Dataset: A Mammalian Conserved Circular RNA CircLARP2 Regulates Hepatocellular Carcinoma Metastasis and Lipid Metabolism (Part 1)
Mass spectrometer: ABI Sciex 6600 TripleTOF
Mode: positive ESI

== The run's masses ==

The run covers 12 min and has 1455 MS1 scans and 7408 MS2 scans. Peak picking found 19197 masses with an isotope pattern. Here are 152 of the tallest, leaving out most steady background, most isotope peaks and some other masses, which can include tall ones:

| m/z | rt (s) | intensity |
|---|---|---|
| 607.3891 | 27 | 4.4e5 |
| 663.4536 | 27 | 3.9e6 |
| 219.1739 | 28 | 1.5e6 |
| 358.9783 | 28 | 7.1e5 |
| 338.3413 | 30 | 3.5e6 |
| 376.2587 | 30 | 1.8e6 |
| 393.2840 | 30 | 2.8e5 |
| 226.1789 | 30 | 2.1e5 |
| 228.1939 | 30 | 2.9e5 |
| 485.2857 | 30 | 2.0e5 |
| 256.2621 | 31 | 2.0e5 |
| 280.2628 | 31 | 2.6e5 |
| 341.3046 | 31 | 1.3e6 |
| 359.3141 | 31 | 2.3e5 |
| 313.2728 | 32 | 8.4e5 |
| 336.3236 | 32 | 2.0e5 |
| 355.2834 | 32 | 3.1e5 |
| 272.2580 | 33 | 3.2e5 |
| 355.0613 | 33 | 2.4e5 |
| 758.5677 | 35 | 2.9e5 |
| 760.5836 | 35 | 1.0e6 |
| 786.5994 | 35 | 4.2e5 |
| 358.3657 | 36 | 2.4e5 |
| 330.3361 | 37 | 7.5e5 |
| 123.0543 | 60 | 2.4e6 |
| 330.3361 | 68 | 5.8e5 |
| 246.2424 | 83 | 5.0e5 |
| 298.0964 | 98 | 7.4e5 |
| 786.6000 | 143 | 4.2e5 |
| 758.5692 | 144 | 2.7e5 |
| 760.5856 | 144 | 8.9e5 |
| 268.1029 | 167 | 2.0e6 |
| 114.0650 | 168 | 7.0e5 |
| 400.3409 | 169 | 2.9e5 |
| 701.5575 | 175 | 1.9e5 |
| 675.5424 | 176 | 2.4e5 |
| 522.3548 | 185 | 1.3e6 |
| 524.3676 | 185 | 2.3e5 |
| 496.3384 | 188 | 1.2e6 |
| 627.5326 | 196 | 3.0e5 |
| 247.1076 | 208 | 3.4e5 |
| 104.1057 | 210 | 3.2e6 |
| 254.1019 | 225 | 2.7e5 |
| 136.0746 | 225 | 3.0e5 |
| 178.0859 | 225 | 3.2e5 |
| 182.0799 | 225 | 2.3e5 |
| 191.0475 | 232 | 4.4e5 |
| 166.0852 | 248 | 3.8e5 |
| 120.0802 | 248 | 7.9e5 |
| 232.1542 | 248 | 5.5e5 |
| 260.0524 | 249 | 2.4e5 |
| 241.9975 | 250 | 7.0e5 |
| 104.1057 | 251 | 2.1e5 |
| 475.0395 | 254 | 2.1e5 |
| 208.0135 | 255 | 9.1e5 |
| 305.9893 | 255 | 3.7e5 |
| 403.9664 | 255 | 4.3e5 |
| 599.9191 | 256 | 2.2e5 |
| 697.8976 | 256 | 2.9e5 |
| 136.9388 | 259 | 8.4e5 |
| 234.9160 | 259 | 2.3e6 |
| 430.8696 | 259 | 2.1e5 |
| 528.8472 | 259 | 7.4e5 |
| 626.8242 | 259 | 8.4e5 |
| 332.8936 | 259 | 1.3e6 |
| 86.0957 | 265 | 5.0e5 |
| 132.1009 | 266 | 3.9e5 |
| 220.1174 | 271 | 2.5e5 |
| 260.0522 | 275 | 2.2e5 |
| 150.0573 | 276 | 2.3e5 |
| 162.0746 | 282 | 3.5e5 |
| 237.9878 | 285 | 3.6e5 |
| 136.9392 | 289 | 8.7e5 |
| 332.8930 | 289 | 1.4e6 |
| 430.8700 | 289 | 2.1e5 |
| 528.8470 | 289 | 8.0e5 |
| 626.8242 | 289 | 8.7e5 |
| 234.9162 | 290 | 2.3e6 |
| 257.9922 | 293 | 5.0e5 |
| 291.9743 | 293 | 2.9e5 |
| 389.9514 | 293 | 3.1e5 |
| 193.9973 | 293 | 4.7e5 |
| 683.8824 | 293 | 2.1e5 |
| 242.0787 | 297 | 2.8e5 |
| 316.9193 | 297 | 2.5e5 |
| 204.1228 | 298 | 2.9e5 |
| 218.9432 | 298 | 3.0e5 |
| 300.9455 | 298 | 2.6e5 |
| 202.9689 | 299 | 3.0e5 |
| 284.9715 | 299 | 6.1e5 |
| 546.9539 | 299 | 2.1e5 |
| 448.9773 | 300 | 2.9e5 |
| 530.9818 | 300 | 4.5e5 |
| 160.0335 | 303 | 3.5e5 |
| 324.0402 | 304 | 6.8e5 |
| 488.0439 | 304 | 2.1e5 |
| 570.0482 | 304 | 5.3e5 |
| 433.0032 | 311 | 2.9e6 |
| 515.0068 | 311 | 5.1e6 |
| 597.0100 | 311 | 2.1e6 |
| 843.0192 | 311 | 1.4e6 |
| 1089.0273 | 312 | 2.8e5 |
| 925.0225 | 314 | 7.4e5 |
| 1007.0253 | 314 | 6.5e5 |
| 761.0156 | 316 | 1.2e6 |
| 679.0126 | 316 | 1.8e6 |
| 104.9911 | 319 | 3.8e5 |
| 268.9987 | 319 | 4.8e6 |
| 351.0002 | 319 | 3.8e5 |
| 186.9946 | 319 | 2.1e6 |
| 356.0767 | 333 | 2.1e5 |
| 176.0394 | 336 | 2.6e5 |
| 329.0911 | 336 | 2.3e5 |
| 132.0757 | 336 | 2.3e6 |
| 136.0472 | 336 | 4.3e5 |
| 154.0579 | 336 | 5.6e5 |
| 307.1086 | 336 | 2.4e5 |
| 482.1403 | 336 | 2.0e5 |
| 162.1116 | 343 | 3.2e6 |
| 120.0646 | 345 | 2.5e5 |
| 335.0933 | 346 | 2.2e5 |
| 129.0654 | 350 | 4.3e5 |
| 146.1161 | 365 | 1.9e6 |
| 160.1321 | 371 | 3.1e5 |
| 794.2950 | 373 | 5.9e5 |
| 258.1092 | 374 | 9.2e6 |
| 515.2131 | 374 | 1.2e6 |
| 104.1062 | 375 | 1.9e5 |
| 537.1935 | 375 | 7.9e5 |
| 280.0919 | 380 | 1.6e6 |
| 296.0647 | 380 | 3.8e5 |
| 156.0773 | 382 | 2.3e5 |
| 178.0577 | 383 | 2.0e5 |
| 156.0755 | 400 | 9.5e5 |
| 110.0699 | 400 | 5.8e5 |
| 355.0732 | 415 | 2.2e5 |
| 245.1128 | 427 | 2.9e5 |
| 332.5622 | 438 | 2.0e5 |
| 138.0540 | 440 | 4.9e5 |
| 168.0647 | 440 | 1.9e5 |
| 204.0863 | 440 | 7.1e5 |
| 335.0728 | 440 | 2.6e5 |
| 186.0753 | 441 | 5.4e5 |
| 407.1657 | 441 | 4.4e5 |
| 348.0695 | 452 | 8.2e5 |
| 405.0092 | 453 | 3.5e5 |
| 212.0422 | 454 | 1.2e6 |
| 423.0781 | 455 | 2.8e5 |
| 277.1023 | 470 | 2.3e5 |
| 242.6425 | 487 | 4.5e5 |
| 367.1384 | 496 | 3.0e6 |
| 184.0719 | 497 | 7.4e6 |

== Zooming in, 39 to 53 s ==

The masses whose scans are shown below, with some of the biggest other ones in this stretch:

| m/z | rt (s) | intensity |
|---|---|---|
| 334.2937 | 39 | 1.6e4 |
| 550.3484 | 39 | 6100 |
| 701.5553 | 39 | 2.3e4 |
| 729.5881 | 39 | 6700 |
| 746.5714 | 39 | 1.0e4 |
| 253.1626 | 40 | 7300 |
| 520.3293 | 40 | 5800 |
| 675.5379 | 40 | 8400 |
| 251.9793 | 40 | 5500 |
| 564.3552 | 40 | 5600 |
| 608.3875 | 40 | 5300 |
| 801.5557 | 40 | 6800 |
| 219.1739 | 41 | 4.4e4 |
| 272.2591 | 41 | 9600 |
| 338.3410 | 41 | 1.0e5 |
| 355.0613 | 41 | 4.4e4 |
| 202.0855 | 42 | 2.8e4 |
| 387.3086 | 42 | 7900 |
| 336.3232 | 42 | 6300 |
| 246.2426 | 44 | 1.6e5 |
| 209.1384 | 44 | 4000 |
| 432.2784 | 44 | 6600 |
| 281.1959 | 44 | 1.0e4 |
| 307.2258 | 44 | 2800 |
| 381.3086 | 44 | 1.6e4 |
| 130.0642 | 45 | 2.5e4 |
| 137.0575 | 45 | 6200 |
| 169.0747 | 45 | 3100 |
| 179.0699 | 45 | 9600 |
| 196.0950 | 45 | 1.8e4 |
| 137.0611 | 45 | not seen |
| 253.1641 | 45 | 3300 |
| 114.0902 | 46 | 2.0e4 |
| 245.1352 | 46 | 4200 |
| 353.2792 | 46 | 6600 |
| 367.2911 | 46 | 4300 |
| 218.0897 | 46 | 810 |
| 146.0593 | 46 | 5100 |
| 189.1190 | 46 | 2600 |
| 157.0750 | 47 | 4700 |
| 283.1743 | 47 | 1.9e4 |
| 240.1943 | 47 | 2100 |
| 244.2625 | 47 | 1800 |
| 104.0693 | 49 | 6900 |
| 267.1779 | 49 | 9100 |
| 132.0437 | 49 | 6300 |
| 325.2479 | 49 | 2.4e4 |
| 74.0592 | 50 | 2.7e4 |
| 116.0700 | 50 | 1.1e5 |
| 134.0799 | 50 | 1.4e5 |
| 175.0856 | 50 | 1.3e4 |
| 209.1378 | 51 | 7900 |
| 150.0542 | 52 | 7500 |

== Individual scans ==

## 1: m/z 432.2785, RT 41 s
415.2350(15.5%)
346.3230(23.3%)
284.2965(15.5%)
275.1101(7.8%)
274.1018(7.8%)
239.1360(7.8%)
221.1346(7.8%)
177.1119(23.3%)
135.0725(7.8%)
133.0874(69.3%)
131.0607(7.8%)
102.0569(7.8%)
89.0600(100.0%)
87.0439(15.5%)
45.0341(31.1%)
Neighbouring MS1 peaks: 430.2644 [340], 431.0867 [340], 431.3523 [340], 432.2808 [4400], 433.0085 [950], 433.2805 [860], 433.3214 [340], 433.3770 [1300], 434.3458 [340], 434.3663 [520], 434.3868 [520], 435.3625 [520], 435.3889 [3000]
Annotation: Ion formula C18H42NO10+; adduct and structure open. Likely class: Organooxygen compounds.
Fragment ions:
  m/z 45.0341 C2H5O+
  m/z 87.0439 C4H7O2+
  m/z 89.0600 C4H9O2+
  m/z 177.1119 C8H17O4+

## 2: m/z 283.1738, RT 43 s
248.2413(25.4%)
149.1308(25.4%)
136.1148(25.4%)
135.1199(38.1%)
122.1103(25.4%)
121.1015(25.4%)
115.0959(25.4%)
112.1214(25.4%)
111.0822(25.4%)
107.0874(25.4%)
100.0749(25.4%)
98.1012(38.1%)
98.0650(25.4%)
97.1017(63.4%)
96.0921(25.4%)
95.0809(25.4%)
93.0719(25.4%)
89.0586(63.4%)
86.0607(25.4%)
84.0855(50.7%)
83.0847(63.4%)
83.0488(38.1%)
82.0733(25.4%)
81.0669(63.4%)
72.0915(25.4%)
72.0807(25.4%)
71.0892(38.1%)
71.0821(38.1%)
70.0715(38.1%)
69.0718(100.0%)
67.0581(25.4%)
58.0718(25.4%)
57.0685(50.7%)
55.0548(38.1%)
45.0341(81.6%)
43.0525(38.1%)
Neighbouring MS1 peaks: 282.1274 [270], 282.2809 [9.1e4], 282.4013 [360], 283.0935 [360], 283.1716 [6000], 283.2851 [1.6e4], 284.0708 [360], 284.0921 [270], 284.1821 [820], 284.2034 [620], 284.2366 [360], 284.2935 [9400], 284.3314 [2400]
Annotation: Ion formula C12H27O7+; adduct and structure open. A better scan would help confirm this. Much of the strong signal is not assigned to this ion. The spectrum may be mixed.

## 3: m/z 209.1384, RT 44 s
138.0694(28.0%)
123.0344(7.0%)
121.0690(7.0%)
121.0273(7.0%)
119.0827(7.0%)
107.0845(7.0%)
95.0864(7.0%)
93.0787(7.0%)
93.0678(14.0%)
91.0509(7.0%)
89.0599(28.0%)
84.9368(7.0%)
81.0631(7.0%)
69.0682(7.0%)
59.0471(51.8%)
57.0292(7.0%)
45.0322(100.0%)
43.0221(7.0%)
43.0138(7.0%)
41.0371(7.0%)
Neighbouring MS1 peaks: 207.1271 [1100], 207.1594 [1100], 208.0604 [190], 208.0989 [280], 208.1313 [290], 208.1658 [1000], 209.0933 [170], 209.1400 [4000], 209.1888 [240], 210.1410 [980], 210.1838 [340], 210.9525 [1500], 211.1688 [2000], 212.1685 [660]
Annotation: [M+H]+ of C9H20O5; best candidate, uncertain: COCCOCCOCCOCCO. Likely class: Organooxygen compounds.
Fragment ions:
  m/z 41.0371 C3H5+
  m/z 45.0322 C2H5O+
  m/z 89.0599 C4H9O2+
  m/z 95.0864 C7H11+
  m/z 107.0845 C8H11+
Chance of each structure for C9H20O5 [M+H]+:
  COCCOCCOCCOCCO: 57%
  other: 43%

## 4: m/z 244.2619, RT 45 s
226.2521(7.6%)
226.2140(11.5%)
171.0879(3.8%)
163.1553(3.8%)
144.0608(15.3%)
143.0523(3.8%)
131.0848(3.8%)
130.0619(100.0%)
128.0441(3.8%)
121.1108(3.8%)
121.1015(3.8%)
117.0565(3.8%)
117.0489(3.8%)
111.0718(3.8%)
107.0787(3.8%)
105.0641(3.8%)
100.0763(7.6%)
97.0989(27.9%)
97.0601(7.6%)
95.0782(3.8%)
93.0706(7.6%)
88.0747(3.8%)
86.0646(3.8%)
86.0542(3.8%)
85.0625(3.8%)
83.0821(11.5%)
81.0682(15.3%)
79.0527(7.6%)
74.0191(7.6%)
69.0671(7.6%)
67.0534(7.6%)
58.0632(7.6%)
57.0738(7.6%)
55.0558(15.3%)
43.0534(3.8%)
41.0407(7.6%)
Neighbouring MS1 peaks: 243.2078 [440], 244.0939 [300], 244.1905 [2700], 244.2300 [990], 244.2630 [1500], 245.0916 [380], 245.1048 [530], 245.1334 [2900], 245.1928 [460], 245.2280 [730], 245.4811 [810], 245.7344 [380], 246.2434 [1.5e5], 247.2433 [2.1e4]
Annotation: Best ion formula, uncertain: C15H34NO+. A better scan would help confirm this. Much of the strong signal is not assigned to this ion. The spectrum may be mixed.

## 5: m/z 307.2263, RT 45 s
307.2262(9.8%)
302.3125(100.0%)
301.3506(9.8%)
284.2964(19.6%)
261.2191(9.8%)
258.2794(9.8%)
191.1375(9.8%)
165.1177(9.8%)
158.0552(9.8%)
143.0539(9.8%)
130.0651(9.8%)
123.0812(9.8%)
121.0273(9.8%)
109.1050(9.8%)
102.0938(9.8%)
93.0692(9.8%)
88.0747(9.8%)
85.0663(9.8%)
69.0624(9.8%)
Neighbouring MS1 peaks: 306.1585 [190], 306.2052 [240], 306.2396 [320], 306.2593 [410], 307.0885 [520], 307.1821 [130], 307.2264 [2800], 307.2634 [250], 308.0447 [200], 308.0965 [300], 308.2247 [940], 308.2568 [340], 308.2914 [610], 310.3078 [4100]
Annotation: By mass alone: 123.0812 C8H11O+, 88.0747 C4H10NO+.

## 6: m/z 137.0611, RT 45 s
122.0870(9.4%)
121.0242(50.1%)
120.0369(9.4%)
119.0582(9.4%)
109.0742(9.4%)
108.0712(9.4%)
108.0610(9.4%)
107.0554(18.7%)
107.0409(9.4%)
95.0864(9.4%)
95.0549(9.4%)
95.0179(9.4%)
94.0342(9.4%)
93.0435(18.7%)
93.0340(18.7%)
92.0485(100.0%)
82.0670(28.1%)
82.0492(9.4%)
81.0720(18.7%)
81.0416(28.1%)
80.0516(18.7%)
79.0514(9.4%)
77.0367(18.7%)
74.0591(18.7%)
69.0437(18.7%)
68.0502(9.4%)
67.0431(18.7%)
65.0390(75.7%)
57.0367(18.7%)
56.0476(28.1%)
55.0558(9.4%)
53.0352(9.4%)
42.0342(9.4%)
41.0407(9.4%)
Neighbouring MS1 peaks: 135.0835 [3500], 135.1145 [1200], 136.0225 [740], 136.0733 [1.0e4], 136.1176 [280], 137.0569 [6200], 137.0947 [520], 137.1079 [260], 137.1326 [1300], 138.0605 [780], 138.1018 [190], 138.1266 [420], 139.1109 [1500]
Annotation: By mass alone: 74.0591 C3H8NO+, 65.0390 C5H5+, 42.0342 C2H4N+.

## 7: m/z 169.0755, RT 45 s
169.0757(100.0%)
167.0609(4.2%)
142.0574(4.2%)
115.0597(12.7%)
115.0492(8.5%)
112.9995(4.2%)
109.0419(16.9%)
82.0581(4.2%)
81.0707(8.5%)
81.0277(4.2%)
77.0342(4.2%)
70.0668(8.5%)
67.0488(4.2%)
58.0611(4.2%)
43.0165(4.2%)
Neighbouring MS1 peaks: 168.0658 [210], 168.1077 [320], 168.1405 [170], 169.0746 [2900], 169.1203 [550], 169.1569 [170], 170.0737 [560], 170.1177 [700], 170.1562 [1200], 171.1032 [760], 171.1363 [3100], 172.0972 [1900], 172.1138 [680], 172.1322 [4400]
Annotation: No confident match or formula.

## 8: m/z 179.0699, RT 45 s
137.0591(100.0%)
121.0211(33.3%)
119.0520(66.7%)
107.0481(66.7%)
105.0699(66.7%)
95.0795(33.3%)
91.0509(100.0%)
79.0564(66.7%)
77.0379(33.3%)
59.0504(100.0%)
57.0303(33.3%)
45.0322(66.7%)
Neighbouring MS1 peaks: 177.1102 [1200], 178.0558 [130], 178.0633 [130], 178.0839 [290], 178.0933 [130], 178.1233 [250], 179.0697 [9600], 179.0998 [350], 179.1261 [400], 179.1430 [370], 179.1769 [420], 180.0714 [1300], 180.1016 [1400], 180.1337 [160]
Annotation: Ion C10H11O3+, likely [M+H]+ of C10H10O3; structure open.
Fragment ions:
  m/z 45.0322 C2H5O+
  m/z 59.0504 C3H7O+
  m/z 77.0379 C6H5+
  m/z 105.0699 C8H9+ (loss of C2H2O3)
  m/z 107.0481 C7H7O+ (loss of C3H4O2)
  m/z 137.0591 C8H9O2+ (loss of C2H2O)

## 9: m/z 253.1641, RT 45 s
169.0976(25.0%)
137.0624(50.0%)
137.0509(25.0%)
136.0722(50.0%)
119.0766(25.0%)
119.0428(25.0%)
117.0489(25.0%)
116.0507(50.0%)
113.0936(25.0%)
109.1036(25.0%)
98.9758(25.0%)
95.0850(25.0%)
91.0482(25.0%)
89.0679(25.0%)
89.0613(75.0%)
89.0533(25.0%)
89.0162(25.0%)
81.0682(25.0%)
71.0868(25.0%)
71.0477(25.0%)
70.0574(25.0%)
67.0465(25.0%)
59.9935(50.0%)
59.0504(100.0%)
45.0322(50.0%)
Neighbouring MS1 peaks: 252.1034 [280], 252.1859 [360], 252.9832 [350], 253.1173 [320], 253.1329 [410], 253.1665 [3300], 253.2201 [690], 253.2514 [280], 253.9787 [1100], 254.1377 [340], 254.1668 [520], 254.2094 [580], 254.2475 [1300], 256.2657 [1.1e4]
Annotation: Best ion formula, uncertain: C11H25O6+. The call may need more than this one scan. Much of the strong signal is not assigned to this ion.

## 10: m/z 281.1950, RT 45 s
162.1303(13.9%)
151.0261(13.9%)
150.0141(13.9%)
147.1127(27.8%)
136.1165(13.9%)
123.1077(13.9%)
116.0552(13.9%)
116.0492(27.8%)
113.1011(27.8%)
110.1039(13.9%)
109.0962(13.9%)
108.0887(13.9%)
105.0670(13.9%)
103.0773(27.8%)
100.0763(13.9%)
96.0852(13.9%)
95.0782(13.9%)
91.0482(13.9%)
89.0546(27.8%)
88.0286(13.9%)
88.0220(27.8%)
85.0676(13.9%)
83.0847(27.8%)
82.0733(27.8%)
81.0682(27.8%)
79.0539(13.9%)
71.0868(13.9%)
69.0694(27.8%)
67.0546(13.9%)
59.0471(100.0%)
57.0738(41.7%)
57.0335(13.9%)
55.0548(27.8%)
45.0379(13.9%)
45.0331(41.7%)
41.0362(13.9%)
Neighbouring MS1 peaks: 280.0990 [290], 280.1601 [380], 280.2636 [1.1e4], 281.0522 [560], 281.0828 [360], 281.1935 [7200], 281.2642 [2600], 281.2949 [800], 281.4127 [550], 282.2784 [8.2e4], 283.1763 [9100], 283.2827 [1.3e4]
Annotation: By mass alone: 83.0847 C6H11+, 79.0539 C6H7+, 71.0868 C5H11+, 69.0694 C5H9+, 67.0546 C5H7+, 57.0335 C3H5O+, 55.0548 C4H7+, 45.0331 C2H5O+.

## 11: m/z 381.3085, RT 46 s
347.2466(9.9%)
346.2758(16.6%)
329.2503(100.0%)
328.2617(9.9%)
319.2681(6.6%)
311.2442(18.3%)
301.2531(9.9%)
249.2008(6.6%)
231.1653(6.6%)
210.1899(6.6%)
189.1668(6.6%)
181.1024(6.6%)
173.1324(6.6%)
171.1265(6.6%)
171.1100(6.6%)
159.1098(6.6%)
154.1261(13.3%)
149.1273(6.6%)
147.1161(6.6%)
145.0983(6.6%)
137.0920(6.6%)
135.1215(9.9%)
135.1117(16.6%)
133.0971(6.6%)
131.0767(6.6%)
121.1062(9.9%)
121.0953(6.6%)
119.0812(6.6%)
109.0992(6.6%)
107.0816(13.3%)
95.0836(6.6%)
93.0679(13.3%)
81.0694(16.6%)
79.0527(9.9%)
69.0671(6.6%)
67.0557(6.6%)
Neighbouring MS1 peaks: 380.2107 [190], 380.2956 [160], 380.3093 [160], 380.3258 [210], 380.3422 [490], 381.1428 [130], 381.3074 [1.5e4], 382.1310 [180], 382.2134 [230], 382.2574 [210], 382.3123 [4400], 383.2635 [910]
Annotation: By mass alone: 173.1324 C13H17+, 149.1273 C6H17N2O2+, 135.1117 C5H15N2O2+.

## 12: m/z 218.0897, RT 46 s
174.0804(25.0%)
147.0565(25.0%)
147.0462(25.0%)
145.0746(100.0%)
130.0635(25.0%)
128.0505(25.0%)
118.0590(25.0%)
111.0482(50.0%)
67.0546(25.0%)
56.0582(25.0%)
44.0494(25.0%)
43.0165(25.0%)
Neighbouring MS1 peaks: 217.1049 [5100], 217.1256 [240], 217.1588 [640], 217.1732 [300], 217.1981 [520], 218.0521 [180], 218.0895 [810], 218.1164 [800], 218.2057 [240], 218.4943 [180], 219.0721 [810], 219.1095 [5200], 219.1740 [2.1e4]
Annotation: By mass alone: 67.0546 C5H7+, 44.0494 C2H6N+, 43.0165 C2H3O+. The spectrum may be mixed.

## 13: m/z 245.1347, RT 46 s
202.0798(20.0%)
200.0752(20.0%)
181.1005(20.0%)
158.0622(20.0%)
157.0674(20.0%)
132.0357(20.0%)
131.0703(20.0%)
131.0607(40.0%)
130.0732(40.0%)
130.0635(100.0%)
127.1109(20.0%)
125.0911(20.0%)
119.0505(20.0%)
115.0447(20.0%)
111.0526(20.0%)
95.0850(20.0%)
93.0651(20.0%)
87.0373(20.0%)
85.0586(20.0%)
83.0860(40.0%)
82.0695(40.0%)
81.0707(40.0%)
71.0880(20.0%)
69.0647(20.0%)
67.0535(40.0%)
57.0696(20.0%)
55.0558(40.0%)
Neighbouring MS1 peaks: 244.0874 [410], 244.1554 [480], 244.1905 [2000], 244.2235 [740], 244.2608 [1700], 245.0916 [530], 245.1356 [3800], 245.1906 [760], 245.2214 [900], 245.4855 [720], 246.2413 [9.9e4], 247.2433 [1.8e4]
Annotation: By mass alone: 83.0860 C6H11+, 81.0707 C6H9+, 57.0696 C4H9+.

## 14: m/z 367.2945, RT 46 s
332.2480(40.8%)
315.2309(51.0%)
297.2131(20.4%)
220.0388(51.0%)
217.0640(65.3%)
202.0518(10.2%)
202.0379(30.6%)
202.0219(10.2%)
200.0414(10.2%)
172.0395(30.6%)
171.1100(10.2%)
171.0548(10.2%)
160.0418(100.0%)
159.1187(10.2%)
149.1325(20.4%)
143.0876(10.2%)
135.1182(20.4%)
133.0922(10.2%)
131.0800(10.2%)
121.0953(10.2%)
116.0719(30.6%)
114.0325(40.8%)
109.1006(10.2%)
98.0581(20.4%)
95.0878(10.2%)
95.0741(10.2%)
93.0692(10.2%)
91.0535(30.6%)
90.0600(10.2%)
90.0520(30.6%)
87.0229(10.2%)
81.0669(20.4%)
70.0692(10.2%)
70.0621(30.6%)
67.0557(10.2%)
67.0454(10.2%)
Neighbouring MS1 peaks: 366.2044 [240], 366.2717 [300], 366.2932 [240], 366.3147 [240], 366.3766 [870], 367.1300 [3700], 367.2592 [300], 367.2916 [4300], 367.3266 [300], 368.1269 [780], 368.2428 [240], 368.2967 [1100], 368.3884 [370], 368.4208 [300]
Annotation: By mass alone: 149.1325 C11H17+, 131.0800 C5H11N2O2+. The spectrum may be mixed.

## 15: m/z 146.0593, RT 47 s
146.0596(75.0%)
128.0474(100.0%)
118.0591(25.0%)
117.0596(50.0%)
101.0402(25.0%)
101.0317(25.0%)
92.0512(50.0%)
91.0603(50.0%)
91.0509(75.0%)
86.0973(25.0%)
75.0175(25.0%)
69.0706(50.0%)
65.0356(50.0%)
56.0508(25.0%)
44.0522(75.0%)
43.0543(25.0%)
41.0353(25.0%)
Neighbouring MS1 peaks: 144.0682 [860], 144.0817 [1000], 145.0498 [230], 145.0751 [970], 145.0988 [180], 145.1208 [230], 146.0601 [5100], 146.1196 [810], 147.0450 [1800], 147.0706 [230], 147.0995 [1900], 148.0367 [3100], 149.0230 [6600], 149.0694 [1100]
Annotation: Ion formula C9H8NO+; adduct and structure open. A better scan would help confirm this. Much of the strong signal is not assigned to this ion.

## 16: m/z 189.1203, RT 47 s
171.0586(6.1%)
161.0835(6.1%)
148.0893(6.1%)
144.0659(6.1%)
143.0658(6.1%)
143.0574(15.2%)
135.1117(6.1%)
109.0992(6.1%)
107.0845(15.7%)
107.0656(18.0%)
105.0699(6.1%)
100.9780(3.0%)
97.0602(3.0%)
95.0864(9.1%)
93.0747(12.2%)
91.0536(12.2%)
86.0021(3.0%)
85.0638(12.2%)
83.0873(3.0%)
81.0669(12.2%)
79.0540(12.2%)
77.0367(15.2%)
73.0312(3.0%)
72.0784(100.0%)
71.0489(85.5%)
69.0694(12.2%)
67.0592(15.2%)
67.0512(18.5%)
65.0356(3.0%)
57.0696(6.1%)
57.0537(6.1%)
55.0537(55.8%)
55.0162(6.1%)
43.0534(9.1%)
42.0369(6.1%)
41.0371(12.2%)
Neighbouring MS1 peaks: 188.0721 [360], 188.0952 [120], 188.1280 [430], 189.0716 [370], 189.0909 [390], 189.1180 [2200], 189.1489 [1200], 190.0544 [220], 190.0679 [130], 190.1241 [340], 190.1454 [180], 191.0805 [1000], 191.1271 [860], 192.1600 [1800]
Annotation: By mass alone: 135.1117 C5H15N2O2+, 41.0371 C3H5+.

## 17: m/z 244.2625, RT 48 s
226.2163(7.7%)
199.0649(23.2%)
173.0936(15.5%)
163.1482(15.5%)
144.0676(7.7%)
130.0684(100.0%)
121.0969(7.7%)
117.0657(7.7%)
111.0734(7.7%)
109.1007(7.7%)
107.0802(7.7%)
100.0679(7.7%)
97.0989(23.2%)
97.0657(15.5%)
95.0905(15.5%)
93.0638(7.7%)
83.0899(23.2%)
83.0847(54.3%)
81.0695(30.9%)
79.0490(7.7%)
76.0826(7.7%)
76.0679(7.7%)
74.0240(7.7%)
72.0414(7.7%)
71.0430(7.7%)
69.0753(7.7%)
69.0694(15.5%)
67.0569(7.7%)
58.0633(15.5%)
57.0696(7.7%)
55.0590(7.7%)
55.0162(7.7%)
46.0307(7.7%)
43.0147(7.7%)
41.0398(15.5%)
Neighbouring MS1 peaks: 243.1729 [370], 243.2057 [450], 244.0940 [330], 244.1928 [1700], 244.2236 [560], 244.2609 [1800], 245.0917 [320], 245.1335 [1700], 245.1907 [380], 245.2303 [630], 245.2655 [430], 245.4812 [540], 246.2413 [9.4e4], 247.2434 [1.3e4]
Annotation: Best ion formula, uncertain: C15H34NO+. A better scan would help confirm this. Much of the strong signal is not assigned to this ion. The spectrum may be mixed.

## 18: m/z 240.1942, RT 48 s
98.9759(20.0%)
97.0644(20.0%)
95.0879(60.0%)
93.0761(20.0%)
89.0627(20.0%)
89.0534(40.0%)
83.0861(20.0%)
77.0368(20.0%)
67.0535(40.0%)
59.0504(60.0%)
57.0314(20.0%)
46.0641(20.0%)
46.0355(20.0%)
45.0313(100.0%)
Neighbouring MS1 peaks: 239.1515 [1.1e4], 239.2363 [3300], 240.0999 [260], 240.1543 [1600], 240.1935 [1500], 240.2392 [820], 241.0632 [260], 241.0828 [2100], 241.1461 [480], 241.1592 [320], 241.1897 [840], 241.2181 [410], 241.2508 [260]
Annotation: Best ion formula, uncertain: C12H27NNaO2+. This ion alone may not settle the call. Much of the strong signal is not assigned to this ion. The spectrum may be mixed.

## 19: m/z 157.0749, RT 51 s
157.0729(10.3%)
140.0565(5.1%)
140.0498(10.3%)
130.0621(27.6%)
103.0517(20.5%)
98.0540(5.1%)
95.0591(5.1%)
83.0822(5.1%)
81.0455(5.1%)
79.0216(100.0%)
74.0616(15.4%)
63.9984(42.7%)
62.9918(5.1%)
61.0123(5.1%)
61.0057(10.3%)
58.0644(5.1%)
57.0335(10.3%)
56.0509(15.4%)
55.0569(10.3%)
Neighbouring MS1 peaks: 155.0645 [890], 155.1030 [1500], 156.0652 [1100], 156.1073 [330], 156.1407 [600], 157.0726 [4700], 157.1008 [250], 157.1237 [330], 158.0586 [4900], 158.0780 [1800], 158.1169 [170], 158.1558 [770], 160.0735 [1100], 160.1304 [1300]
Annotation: By mass alone: 81.0455 C4H5N2+.

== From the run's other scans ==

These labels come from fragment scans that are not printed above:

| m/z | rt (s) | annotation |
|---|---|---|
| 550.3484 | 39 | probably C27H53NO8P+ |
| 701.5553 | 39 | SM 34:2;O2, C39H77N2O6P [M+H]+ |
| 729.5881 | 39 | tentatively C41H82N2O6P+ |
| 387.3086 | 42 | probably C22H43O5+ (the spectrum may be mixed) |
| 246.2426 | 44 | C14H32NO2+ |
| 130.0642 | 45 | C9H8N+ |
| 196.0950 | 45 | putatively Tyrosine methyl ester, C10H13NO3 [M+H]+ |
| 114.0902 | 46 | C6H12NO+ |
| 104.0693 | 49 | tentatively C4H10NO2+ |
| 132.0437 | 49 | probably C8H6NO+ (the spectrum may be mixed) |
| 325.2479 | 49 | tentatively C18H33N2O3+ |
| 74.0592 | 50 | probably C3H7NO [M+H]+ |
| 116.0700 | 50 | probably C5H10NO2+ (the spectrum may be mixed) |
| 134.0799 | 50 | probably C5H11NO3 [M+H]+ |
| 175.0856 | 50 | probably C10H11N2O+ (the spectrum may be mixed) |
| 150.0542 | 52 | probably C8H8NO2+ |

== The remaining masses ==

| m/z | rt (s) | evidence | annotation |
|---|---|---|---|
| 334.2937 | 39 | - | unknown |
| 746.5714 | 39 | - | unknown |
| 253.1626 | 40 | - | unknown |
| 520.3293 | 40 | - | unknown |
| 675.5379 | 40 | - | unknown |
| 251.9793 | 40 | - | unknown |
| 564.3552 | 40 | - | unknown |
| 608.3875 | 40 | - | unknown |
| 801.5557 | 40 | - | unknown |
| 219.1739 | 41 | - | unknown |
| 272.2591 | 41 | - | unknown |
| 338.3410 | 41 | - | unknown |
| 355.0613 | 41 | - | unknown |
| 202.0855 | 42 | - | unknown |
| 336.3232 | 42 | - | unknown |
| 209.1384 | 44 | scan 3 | tentatively COCCOCCOCCOCCO, C9H20O5 [M+H]+, usually a lab contaminant |
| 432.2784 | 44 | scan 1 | C18H42NO10+ |
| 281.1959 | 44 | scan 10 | unknown |
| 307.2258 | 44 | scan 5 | unknown |
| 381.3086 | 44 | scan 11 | unknown |
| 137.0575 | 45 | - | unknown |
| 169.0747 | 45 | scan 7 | unknown |
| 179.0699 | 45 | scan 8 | probably C10H10O3 [M+H]+ |
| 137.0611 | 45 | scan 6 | unknown |
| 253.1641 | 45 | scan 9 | tentatively C11H25O6+ (the spectrum may be mixed) |
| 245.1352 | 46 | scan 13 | unknown |
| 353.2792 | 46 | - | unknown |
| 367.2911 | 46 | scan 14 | unknown |
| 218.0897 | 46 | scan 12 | unknown |
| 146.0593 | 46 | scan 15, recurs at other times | probably C9H8NO+ (the spectrum may be mixed) (perhaps background, or a peak's tail) |
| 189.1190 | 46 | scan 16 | unknown |
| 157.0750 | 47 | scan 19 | unknown |
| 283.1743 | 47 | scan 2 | probably C12H27O7+ (the spectrum may be mixed) |
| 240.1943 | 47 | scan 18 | tentatively C12H27NNaO2+ (the spectrum may be mixed) |
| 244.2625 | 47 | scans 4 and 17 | tentatively C15H34NO+ (the spectrum may be mixed) |
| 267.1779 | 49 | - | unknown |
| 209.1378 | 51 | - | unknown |